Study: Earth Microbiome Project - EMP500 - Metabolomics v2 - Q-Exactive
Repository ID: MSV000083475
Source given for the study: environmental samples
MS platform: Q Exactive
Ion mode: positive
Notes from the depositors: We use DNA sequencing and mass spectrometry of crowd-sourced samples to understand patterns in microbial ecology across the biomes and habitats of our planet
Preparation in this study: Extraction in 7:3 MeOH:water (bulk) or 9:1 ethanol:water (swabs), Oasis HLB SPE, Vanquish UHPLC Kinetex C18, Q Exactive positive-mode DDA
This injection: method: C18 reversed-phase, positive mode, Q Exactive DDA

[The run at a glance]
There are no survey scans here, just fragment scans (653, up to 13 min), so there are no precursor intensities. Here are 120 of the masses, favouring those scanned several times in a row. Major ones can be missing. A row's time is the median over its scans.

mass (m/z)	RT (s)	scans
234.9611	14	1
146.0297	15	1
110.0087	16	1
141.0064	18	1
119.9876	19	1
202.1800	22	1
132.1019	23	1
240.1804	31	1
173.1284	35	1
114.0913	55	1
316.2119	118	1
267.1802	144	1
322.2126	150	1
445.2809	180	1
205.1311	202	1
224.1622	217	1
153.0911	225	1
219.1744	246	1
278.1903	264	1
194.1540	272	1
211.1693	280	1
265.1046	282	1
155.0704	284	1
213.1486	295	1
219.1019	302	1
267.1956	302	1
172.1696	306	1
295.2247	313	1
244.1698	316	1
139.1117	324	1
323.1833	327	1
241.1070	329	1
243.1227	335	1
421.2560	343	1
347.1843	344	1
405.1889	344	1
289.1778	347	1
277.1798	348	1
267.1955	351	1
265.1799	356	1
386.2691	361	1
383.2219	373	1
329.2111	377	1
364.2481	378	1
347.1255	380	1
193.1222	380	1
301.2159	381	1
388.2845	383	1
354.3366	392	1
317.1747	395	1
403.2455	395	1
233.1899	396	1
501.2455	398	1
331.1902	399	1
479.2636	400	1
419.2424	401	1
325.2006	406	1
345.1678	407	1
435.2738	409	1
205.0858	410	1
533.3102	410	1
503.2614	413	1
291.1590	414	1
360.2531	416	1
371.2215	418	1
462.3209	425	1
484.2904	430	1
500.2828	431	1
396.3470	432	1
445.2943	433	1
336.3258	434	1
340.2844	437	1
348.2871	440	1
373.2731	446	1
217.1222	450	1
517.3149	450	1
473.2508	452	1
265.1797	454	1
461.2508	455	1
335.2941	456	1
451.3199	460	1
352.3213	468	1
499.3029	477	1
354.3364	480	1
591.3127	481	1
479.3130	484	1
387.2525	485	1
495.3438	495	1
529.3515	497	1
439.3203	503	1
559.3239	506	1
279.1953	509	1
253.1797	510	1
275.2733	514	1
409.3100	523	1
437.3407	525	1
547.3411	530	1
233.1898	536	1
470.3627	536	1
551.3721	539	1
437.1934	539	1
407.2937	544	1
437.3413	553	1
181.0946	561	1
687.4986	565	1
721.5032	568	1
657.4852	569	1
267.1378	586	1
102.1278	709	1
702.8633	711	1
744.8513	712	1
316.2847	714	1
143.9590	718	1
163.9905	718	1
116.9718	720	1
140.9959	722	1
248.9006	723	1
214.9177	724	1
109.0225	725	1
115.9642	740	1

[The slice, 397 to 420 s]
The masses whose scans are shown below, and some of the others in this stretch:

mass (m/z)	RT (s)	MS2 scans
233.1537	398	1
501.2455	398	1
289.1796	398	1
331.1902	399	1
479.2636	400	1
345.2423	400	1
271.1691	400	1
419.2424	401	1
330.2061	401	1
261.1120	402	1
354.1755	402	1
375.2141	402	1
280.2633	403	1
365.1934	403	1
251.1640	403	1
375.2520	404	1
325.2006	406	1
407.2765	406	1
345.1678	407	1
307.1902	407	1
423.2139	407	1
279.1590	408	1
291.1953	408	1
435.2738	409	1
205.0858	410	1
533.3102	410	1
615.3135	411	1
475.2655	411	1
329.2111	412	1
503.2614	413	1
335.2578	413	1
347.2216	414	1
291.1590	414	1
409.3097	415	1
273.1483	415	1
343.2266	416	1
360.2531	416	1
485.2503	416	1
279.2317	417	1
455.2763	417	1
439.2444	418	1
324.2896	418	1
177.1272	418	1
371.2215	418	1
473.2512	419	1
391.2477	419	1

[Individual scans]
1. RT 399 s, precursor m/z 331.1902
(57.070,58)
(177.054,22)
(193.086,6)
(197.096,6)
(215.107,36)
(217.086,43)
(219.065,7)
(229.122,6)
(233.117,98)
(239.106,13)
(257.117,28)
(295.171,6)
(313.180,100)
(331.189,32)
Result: Composition C20H27O4+; not identified further.
Annotated peaks:
  57.070 C4H9+
  177.054 C10H9O3+
  193.086 C11H13O3+
  197.096 C14H13O+
  215.107 C14H15O2+
  217.086 C13H13O3+
  219.065 C12H11O4+
  229.122 C15H17O2+
  233.117 C14H17O3+ (loss of C6H10O)
  257.117 C16H17O3+ (loss of C4H10O)
  313.180 C20H25O3+ (loss of H2O)
  331.189 C20H27O4+ precursor

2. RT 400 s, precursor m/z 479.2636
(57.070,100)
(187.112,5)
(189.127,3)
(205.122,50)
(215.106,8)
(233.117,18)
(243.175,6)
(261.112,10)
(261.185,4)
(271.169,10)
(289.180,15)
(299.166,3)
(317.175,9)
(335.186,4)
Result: Likely formula C26H38O8 ([M+H]+, ion C26H39O8+). This ion alone may not settle the call.
Annotated peaks:
  57.070 C4H9+
  187.112 C13H15O+
  205.122 C13H17O2+
  215.106 C14H15O2+
  233.117 C14H17O3+
  243.175 C17H23O+
  261.112 C15H17O4+
  261.185 C17H25O2+
  271.169 C18H23O2+
  289.180 C18H25O3+
  317.175 C19H25O4+

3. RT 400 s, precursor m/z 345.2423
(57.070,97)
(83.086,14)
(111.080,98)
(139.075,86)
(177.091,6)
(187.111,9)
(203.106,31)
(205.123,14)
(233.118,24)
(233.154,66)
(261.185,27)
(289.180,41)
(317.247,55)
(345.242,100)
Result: Composition C22H33O3+; not identified further.
Annotated peaks:
  57.070 C4H9+
  83.086 C6H11+
  111.080 C7H11O+
  139.075 C8H11O2+
  177.091 C11H13O2+
  187.111 C13H15O+
  203.106 C13H15O2+
  205.123 C13H17O2+
  233.118 C14H17O3+
  233.154 C15H21O2+
  261.185 C17H25O2+ (loss of C5H8O)
  289.180 C18H25O3+ (loss of C4H8)
  317.247 C21H33O2+ (loss of CO)
  345.242 C22H33O3+ precursor

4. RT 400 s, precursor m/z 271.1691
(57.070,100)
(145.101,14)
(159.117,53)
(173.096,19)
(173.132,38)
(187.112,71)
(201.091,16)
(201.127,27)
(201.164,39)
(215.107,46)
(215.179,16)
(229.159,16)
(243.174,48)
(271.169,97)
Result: Composition C18H23O2+; not identified further.
Annotated peaks:
  57.070 C4H9+
  145.101 C11H13+
  159.117 C12H15+
  173.096 C12H13O+ (loss of C6H10O)
  173.132 C13H17+ (loss of C5H6O2)
  187.112 C13H15O+ (loss of C5H8O)
  201.091 C13H13O2+ (loss of C5H10)
  201.127 C14H17O+ (loss of C4H6O)
  201.164 C15H21+ (loss of C3H2O2)
  215.107 C14H15O2+ (loss of C4H8)
  215.179 C16H23+ (loss of C2O2)
  229.159 C16H21O+ (loss of C2H2O)
  243.174 C17H23O+ (loss of CO)
  271.169 C18H23O2+ precursor

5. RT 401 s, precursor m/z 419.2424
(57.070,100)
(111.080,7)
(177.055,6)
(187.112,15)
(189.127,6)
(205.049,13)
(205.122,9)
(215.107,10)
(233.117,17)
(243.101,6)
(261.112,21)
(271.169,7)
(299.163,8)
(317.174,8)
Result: Likely formula C24H34O6 ([M+H]+, ion C24H35O6+).
Annotated peaks:
  57.070 C4H9+
  111.080 C7H11O+
  177.055 C10H9O3+
  187.112 C13H15O+
  189.127 C13H17O+
  205.049 C11H9O4+
  205.122 C13H17O2+
  215.107 C14H15O2+
  233.117 C14H17O3+
  243.101 C15H15O3+
  261.112 C15H17O4+
  271.169 C18H23O2+
  317.174 C19H25O4+

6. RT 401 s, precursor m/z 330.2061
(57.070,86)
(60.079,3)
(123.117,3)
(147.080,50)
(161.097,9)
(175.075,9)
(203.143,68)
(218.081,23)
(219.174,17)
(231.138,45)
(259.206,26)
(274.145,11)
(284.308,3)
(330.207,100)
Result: Composition C20H28NO3+; not identified further. Likely class: Benzene and substituted derivatives.
Annotated peaks:
  57.070 C4H9+
  147.080 C10H11O+
  161.097 C11H13O+
  175.075 C11H11O2+
  203.143 C14H19O+
  218.081 C12H12NO3+
  219.174 C15H23O+
  231.138 C15H19O2+ (loss of C5H9NO)
  259.206 C18H27O+ (loss of C2HNO2)
  274.145 C16H20NO3+ (loss of C4H8)
  330.207 C20H28NO3+ precursor

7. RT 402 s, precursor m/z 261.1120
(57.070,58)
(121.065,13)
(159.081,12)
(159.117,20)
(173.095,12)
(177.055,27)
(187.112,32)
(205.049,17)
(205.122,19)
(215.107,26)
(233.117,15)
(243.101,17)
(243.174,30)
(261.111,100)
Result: Composition C15H17O4+; not identified further.
Annotated peaks:
  57.070 C4H9+
  121.065 C8H9O+
  159.081 C11H11O+
  159.117 C12H15+
  173.095 C12H13O+ (loss of C3H4O3)
  177.055 C10H9O3+ (loss of C5H8O)
  187.112 C13H15O+ (loss of C2H2O3)
  205.049 C11H9O4+ (loss of C4H8)
  205.122 C13H17O2+ (loss of C2O2)
  215.107 C14H15O2+ (loss of CH2O2)
  233.117 C14H17O3+ (loss of CO)
  243.101 C15H15O3+ (loss of H2O)
  261.111 C15H17O4+ precursor

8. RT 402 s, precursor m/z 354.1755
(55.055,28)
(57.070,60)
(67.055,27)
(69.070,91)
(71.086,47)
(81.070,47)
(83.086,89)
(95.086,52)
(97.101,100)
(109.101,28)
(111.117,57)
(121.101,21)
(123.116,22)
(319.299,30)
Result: Tentative composition C14H28NO9+. This spectrum alone may not be enough to confirm it.
Annotated peaks:
  55.055 C4H7+
  57.070 C4H9+
  67.055 C5H7+
  69.070 C5H9+
  71.086 C5H11+
  81.070 C6H9+
  83.086 C6H11+
  95.086 C7H11+
  97.101 C7H13+
  109.101 C8H13+
  111.117 C8H15+
  121.101 C9H13+
  123.116 C9H15+

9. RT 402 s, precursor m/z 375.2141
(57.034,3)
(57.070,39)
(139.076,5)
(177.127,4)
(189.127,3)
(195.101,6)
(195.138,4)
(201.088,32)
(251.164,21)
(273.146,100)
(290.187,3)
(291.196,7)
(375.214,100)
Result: Likely formula C20H32O5 ([M+Na]+, ion C20H32NaO5+).
Annotated peaks:
  57.070 C4H9+
  139.076 C8H11O2+
  195.101 C11H15O3+
  201.088 C11H14NaO2+
  251.164 C15H23O3+
  273.146 C15H22NaO3+
  291.196 C18H27O3+ (loss of C2H5NaO2)
  375.214 C20H32NaO5+ precursor

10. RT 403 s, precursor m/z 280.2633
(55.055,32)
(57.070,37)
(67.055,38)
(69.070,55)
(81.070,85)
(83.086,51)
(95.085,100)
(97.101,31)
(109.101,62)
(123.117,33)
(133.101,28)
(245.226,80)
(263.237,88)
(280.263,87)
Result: A weak lead: FA 18:2 amide, C18H33NO, [M+H]+.
Annotated peaks:
  55.055 C4H7+
  57.070 C4H9+
  67.055 C5H7+
  69.070 C5H9+
  81.070 C6H9+
  83.086 C6H11+
  95.085 C7H11+
  97.101 C7H13+
  109.101 C8H13+
  123.117 C9H15+
  133.101 C10H13+
  245.226 C18H29+ (loss of H2O + NH3)
  263.237 C18H31O+ (loss of NH3)
  280.263 C18H34NO+ precursor

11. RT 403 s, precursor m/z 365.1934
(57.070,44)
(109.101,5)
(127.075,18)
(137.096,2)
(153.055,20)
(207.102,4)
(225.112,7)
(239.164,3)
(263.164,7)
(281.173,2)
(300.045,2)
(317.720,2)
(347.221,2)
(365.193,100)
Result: Tentative composition C18H30NaO6+. A better scan would help confirm this.
Structure candidates for C18H30O6 [M+Na]+, most likely first:
  17% 7,8,15,16,23,24-hexaoxatrispiro[5.2.59.2.517.26]tetracosane, C1CCC2(CC1)OOC1(CCCCC1)OOC1(CCCCC1)OO2
  3% dibutyl 1,4-dioxaspiro[4.5]decane-2,3-dicarboxylate, CCCCOC(=O)C1OC2(CCCCC2)OC1C(=O)OCCCC
  80% not listed
Annotated peaks:
  57.070 C4H9+
  109.101 C8H13+
  127.075 C7H11O2+
  137.096 C9H13O+
  153.055 C8H9O3+
  207.102 C12H15O3+
  225.112 C12H17O4+
  239.164 C14H23O3+
  263.164 C16H23O3+
  365.193 C18H30NaO6+ precursor

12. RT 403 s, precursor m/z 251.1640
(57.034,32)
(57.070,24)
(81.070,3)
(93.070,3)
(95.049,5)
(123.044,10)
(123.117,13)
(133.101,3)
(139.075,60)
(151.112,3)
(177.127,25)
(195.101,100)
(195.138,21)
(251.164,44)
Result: Composition C15H23O3+; not identified further.
Annotated peaks:
  57.034 C3H5O+
  57.070 C4H9+
  95.049 C6H7O+
  123.044 C7H7O2+
  123.117 C9H15+
  139.075 C8H11O2+
  177.127 C12H17O+ (loss of C3H6O2)
  195.101 C11H15O3+ (loss of C4H8)
  195.138 C12H19O2+ (loss of C3H4O)
  251.164 C15H23O3+ precursor

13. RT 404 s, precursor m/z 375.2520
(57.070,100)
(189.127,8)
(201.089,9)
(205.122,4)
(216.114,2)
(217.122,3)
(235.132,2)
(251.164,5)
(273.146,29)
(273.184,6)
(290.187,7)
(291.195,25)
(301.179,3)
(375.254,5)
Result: Likely formula C23H34O4 ([M+H]+, ion C23H35O4+).
Annotated peaks:
  57.070 C4H9+
  189.127 C13H17O+
  205.122 C13H17O2+
  251.164 C15H23O3+
  273.184 C18H25O2+
  291.195 C18H27O3+ (loss of C5H8O)
  375.254 C23H35O4+ precursor

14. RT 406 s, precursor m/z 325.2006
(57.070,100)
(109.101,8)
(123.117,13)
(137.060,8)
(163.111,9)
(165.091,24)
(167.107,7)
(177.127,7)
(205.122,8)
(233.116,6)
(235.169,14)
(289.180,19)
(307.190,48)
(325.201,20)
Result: Composition C18H29O5+; not identified further.
Annotated peaks:
  57.070 C4H9+
  109.101 C8H13+
  123.117 C9H15+
  137.060 C8H9O2+
  163.111 C11H15O+
  165.091 C10H13O2+
  167.107 C10H15O2+
  177.127 C12H17O+
  205.122 C13H17O2+
  235.169 C15H23O2+ (loss of C3H6O3)
  289.180 C18H25O3+ (loss of 2 H2O)
  307.190 C18H27O4+ (loss of H2O)
  325.201 C18H29O5+ precursor

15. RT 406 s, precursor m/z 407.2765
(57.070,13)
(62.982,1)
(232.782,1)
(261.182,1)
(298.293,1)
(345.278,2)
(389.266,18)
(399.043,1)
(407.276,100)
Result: Tentative composition C22H40NaO5+. This ion alone may not settle the call.
Annotated peaks:
  57.070 C4H9+
  261.182 C15H26NaO2+
  389.266 C22H38NaO4+ (loss of H2O)
  407.276 C22H40NaO5+ precursor

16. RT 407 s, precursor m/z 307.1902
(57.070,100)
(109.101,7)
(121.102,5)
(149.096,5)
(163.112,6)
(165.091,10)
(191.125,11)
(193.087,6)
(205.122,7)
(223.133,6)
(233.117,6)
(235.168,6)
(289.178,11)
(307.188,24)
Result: Composition C18H27O4+; not identified further.
Annotated peaks:
  57.070 C4H9+
  109.101 C8H13+
  121.102 C9H13+
  149.096 C10H13O+
  163.112 C11H15O+
  165.091 C10H13O2+
  193.087 C11H13O3+
  205.122 C13H17O2+
  223.133 C13H19O3+ (loss of C5H8O)
  233.117 C14H17O3+ (loss of C4H10O)
  307.188 C18H27O4+ precursor

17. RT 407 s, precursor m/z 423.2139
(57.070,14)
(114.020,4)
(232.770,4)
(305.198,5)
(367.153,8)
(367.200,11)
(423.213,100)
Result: Composition C24H32NaO5+; not identified further. This ion alone may not settle the call.

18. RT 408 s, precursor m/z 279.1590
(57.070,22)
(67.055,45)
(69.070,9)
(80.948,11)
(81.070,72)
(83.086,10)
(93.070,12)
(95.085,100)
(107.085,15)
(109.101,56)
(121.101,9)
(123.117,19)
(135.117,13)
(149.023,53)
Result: Composition C16H23O4+; not identified further.
Annotated peaks:
  57.070 C4H9+
  67.055 C5H7+
  69.070 C5H9+
  81.070 C6H9+
  83.086 C6H11+
  93.070 C7H9+
  95.085 C7H11+
  107.085 C8H11+
  109.101 C8H13+
  121.101 C9H13+
  123.117 C9H15+
  135.117 C10H15+
  149.023 C8H5O3+

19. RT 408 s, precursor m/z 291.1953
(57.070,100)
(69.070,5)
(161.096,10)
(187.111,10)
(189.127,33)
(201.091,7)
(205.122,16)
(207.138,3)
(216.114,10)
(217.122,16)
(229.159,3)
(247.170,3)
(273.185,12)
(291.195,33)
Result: Composition C18H27O3+; not identified further.
Annotated peaks:
  57.070 C4H9+
  69.070 C5H9+
  161.096 C11H13O+
  187.111 C13H15O+
  189.127 C13H17O+
  205.122 C13H17O2+ (loss of C5H10O)
  217.122 C14H17O2+ (loss of C4H10O)
  273.185 C18H25O2+ (loss of H2O)
  291.195 C18H27O3+ precursor

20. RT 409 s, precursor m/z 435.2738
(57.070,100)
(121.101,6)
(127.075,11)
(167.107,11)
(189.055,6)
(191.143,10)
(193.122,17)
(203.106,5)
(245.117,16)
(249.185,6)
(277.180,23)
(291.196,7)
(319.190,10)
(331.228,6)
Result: Likely formula C25H38O6 ([M+H]+, ion C25H39O6+). This ion alone may not settle the call.
Annotated peaks:
  57.070 C4H9+
  121.101 C9H13+
  127.075 C7H11O2+
  167.107 C10H15O2+
  189.055 C11H9O3+
  191.143 C13H19O+
  193.122 C12H17O2+
  203.106 C13H15O2+
  245.117 C15H17O3+
  249.185 C16H25O2+
  277.180 C17H25O3+
  291.196 C18H27O3+
  319.190 C19H27O4+
  331.228 C21H31O3+

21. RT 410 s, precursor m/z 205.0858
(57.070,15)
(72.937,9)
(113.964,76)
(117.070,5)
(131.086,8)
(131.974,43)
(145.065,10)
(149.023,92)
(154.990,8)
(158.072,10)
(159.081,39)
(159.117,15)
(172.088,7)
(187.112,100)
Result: Tentative composition C12H13O3+. Some main peaks are unassigned, so the spectrum may be mixed.

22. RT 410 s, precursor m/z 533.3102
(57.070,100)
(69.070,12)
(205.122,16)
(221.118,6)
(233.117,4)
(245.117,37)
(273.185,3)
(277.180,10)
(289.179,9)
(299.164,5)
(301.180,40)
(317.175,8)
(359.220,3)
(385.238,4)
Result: Likely formula C30H44O8 ([M+H]+, ion C30H45O8+). Likely class: Prenol lipids.
Annotated peaks:
  57.070 C4H9+
  69.070 C5H9+
  205.122 C13H17O2+
  221.118 C13H17O3+
  233.117 C14H17O3+
  245.117 C15H17O3+
  277.180 C17H25O3+
  289.179 C18H25O3+
  299.164 C19H23O3+
  301.180 C19H25O3+
  317.175 C19H25O4+

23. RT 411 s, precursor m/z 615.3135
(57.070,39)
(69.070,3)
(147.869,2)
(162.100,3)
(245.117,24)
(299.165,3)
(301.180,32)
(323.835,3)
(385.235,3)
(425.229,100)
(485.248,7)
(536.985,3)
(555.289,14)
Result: Likely formula C32H48O10 ([M+Na]+, ion C32H48NaO10+).
Annotated peaks:
  57.070 C4H9+
  245.117 C15H17O3+
  301.180 C19H25O3+
  425.229 C24H34NaO5+

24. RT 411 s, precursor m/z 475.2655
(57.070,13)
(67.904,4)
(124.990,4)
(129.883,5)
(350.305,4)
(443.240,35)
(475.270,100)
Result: Precursor loses CH4O to 443.240. Low-mass fragments fit 57.070 C4H9+. Candidate ion formulas, none certain: C23H43N2O4S2+ 0.10.

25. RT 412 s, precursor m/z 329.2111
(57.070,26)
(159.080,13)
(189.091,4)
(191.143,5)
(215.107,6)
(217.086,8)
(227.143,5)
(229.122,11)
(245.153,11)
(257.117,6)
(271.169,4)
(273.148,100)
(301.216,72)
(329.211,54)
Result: Composition C21H29O3+; not identified further.
Annotated peaks:
  57.070 C4H9+
  159.080 C11H11O+
  189.091 C12H13O2+
  191.143 C13H19O+
  215.107 C14H15O2+
  217.086 C13H13O3+
  227.143 C16H19O+
  229.122 C15H17O2+
  245.153 C16H21O2+ (loss of C5H8O)
  257.117 C16H17O3+ (loss of C5H12)
  271.169 C18H23O2+ (loss of C3H6O)
  273.148 C17H21O3+ (loss of C4H8)
  301.216 C20H29O2+ (loss of CO)
  329.211 C21H29O3+ precursor

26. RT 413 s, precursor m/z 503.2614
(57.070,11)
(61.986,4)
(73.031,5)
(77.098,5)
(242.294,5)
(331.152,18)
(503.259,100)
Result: Tentative composition C26H40NaO8+.
Annotated peaks:
  57.070 C4H9+
  331.152 C17H24NaO5+
  503.259 C26H40NaO8+ precursor

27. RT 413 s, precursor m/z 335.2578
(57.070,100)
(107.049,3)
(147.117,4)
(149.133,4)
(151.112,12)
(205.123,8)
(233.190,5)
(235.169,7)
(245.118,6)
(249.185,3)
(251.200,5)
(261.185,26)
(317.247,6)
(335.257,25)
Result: Composition C21H35O3+; not identified further.
Annotated peaks:
  57.070 C4H9+
  151.112 C10H15O+
  205.123 C13H17O2+
  233.190 C16H25O+
  235.169 C15H23O2+
  251.200 C16H27O2+ (loss of C5H8O)
  261.185 C17H25O2+ (loss of C4H10O)
  317.247 C21H33O2+ (loss of H2O)
  335.257 C21H35O3+ precursor

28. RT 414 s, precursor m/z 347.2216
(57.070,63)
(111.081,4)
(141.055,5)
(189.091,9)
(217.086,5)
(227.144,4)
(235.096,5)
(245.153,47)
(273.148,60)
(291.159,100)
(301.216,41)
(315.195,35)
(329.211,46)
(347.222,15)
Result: Composition C21H31O4+; not identified further.
Annotated peaks:
  57.070 C4H9+
  111.081 C7H11O+
  141.055 C7H9O3+
  189.091 C12H13O2+
  217.086 C13H13O3+
  235.096 C13H15O4+
  245.153 C16H21O2+
  273.148 C17H21O3+ (loss of C4H10O)
  291.159 C17H23O4+ (loss of C4H8)
  301.216 C20H29O2+ (loss of CH2O2)
  315.195 C20H27O3+ (loss of CH4O)
  329.211 C21H29O3+ (loss of H2O)
  347.222 C21H31O4+ precursor

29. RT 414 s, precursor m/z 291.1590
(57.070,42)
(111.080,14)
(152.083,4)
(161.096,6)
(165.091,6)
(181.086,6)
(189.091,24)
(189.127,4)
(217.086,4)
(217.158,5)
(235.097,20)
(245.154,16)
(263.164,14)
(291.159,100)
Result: Composition C17H23O4+; not identified further.
Annotated peaks:
  57.070 C4H9+
  111.080 C7H11O+
  152.083 C9H12O2+•
  161.096 C11H13O+
  165.091 C10H13O2+
  181.086 C10H13O3+
  189.091 C12H13O2+
  189.127 C13H17O+
  217.086 C13H13O3+ (loss of C4H10O)
  217.158 C15H21O+ (loss of C2H2O3)
  235.097 C13H15O4+ (loss of C4H8)
  245.154 C16H21O2+ (loss of CH2O2)
  263.164 C16H23O3+ (loss of CO)
  291.159 C17H23O4+ precursor

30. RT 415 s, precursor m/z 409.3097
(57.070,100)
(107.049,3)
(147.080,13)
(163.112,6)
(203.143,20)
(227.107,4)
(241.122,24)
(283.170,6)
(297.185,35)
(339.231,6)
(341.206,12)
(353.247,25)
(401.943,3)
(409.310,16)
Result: Composition C28H41O2+; not identified further.
Annotated peaks:
  57.070 C4H9+
  147.080 C10H11O+
  163.112 C11H15O+
  203.143 C14H19O+
  227.107 C15H15O2+
  241.122 C16H17O2+
  283.170 C19H23O2+
  297.185 C20H25O2+
  339.231 C23H31O2+ (loss of C5H10)
  353.247 C24H33O2+ (loss of C4H8)
  409.310 C28H41O2+ precursor

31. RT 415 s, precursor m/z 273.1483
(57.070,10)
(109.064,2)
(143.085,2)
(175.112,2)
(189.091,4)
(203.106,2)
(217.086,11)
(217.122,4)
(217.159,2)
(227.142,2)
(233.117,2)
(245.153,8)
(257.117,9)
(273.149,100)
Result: Composition C17H21O3+; not identified further.
Annotated peaks:
  57.070 C4H9+
  109.064 C7H9O+
  143.085 C11H11+
  175.112 C12H15O+ (loss of C5H6O2)
  189.091 C12H13O2+ (loss of C5H8O)
  203.106 C13H15O2+ (loss of C4H6O)
  217.086 C13H13O3+ (loss of C4H8)
  217.122 C14H17O2+ (loss of C3H4O)
  217.159 C15H21O+ (loss of C2O2)
  227.142 C16H19O+ (loss of CH2O2)
  233.117 C14H17O3+ (loss of C3H4)
  245.153 C16H21O2+ (loss of CO)
  257.117 C16H17O3+ (loss of CH4)
  273.149 C17H21O3+ precursor

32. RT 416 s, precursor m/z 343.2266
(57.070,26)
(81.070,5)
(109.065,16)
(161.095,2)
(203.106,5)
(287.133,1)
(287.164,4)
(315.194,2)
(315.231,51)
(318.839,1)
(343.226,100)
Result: Composition C22H31O3+; not identified further.
Annotated peaks:
  57.070 C4H9+
  81.070 C6H9+
  109.065 C7H9O+
  203.106 C13H15O2+
  287.164 C18H23O3+ (loss of C4H8)
  315.231 C21H31O2+ (loss of CO)
  343.226 C22H31O3+ precursor

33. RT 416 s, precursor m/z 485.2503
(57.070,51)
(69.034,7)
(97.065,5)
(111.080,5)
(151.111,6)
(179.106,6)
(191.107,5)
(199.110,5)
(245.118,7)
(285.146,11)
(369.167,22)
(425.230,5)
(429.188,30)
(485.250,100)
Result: Tentative composition C26H38NaO7+.
Annotated peaks:
  57.070 C4H9+
  69.034 C4H5O+
  97.065 C6H9O+
  111.080 C7H11O+
  151.111 C10H15O+
  179.106 C11H15O2+
  191.107 C12H15O2+
  199.110 C12H16NaO+
  245.118 C15H17O3+
  285.146 C16H22NaO3+
  369.167 C20H26NaO5+
  425.230 C24H34NaO5+ (loss of C2H4O2)
  429.188 C22H30NaO7+ (loss of C4H8)
  485.250 C26H38NaO7+ precursor

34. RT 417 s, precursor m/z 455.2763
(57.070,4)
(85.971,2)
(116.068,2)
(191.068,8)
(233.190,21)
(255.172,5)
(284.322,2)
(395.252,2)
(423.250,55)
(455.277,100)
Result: Tentative composition C26H40NaO5+. This ion alone may not settle the call.
Annotated peaks:
  57.070 C4H9+
  191.068 C9H12NaO3+
  233.190 C16H25O+
  255.172 C16H24NaO+
  423.250 C25H36NaO4+ (loss of CH4O)
  455.277 C26H40NaO5+ precursor

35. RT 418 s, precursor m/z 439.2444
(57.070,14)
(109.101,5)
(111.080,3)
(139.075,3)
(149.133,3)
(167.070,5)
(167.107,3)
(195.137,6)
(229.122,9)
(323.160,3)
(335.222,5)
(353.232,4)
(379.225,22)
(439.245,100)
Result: Low-mass fragments fit 167.070 C9H11O3+, 149.133 C11H17+, 111.080 C7H11O+, 109.101 C8H13+, 57.070 C4H9+.

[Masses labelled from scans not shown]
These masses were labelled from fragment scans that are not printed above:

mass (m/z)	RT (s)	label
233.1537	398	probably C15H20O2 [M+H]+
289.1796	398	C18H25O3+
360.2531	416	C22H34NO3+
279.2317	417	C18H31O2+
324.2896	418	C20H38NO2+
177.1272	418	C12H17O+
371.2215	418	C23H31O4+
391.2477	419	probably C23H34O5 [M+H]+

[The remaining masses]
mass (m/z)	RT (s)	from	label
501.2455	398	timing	probably [M+Na]+ of the molecule that gives 479.2636 (C26H38O8)
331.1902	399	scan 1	C20H27O4+
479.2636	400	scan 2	probably C26H38O8 [M+H]+
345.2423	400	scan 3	C22H33O3+
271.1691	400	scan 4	C18H23O2+
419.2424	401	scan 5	probably C24H34O6 [M+H]+
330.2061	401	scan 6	C20H28NO3+
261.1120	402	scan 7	C15H17O4+
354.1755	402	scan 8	tentatively C14H28NO9+
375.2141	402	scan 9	probably C20H32O5 [M+Na]+
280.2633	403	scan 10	tentatively FA 18:2 amide, C18H33NO [M+H]+
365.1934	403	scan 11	tentatively C18H30NaO6+
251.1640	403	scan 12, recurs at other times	C15H23O3+ (perhaps background, or a peak's tail)
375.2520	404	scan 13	probably C23H34O4 [M+H]+
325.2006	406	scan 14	C18H29O5+
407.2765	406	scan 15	tentatively C22H40NaO5+
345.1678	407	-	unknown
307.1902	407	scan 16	C18H27O4+
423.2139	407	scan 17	probably C24H32NaO5+
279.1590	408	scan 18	C16H23O4+
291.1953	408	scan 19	C18H27O3+
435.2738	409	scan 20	probably C25H38O6 [M+H]+
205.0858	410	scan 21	tentatively C12H13O3+ (the spectrum may be mixed)
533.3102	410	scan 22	probably C30H44O8 [M+H]+
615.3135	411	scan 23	probably C32H48O10 [M+Na]+
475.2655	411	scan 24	unknown
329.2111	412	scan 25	C21H29O3+
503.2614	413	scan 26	tentatively C26H40NaO8+
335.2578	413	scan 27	C21H35O3+
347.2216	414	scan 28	C21H31O4+
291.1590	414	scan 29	C17H23O4+
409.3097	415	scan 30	C28H41O2+
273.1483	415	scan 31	C17H21O3+
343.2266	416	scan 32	C22H31O3+
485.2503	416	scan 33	tentatively C26H38NaO7+
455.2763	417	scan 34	tentatively C26H40NaO5+
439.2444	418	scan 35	unknown
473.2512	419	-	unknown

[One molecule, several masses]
- At 400 s, 2 masses probably come from one molecule, C26H38O8: 479.2636 [M+H]+ and 501.2455 [M+Na]+.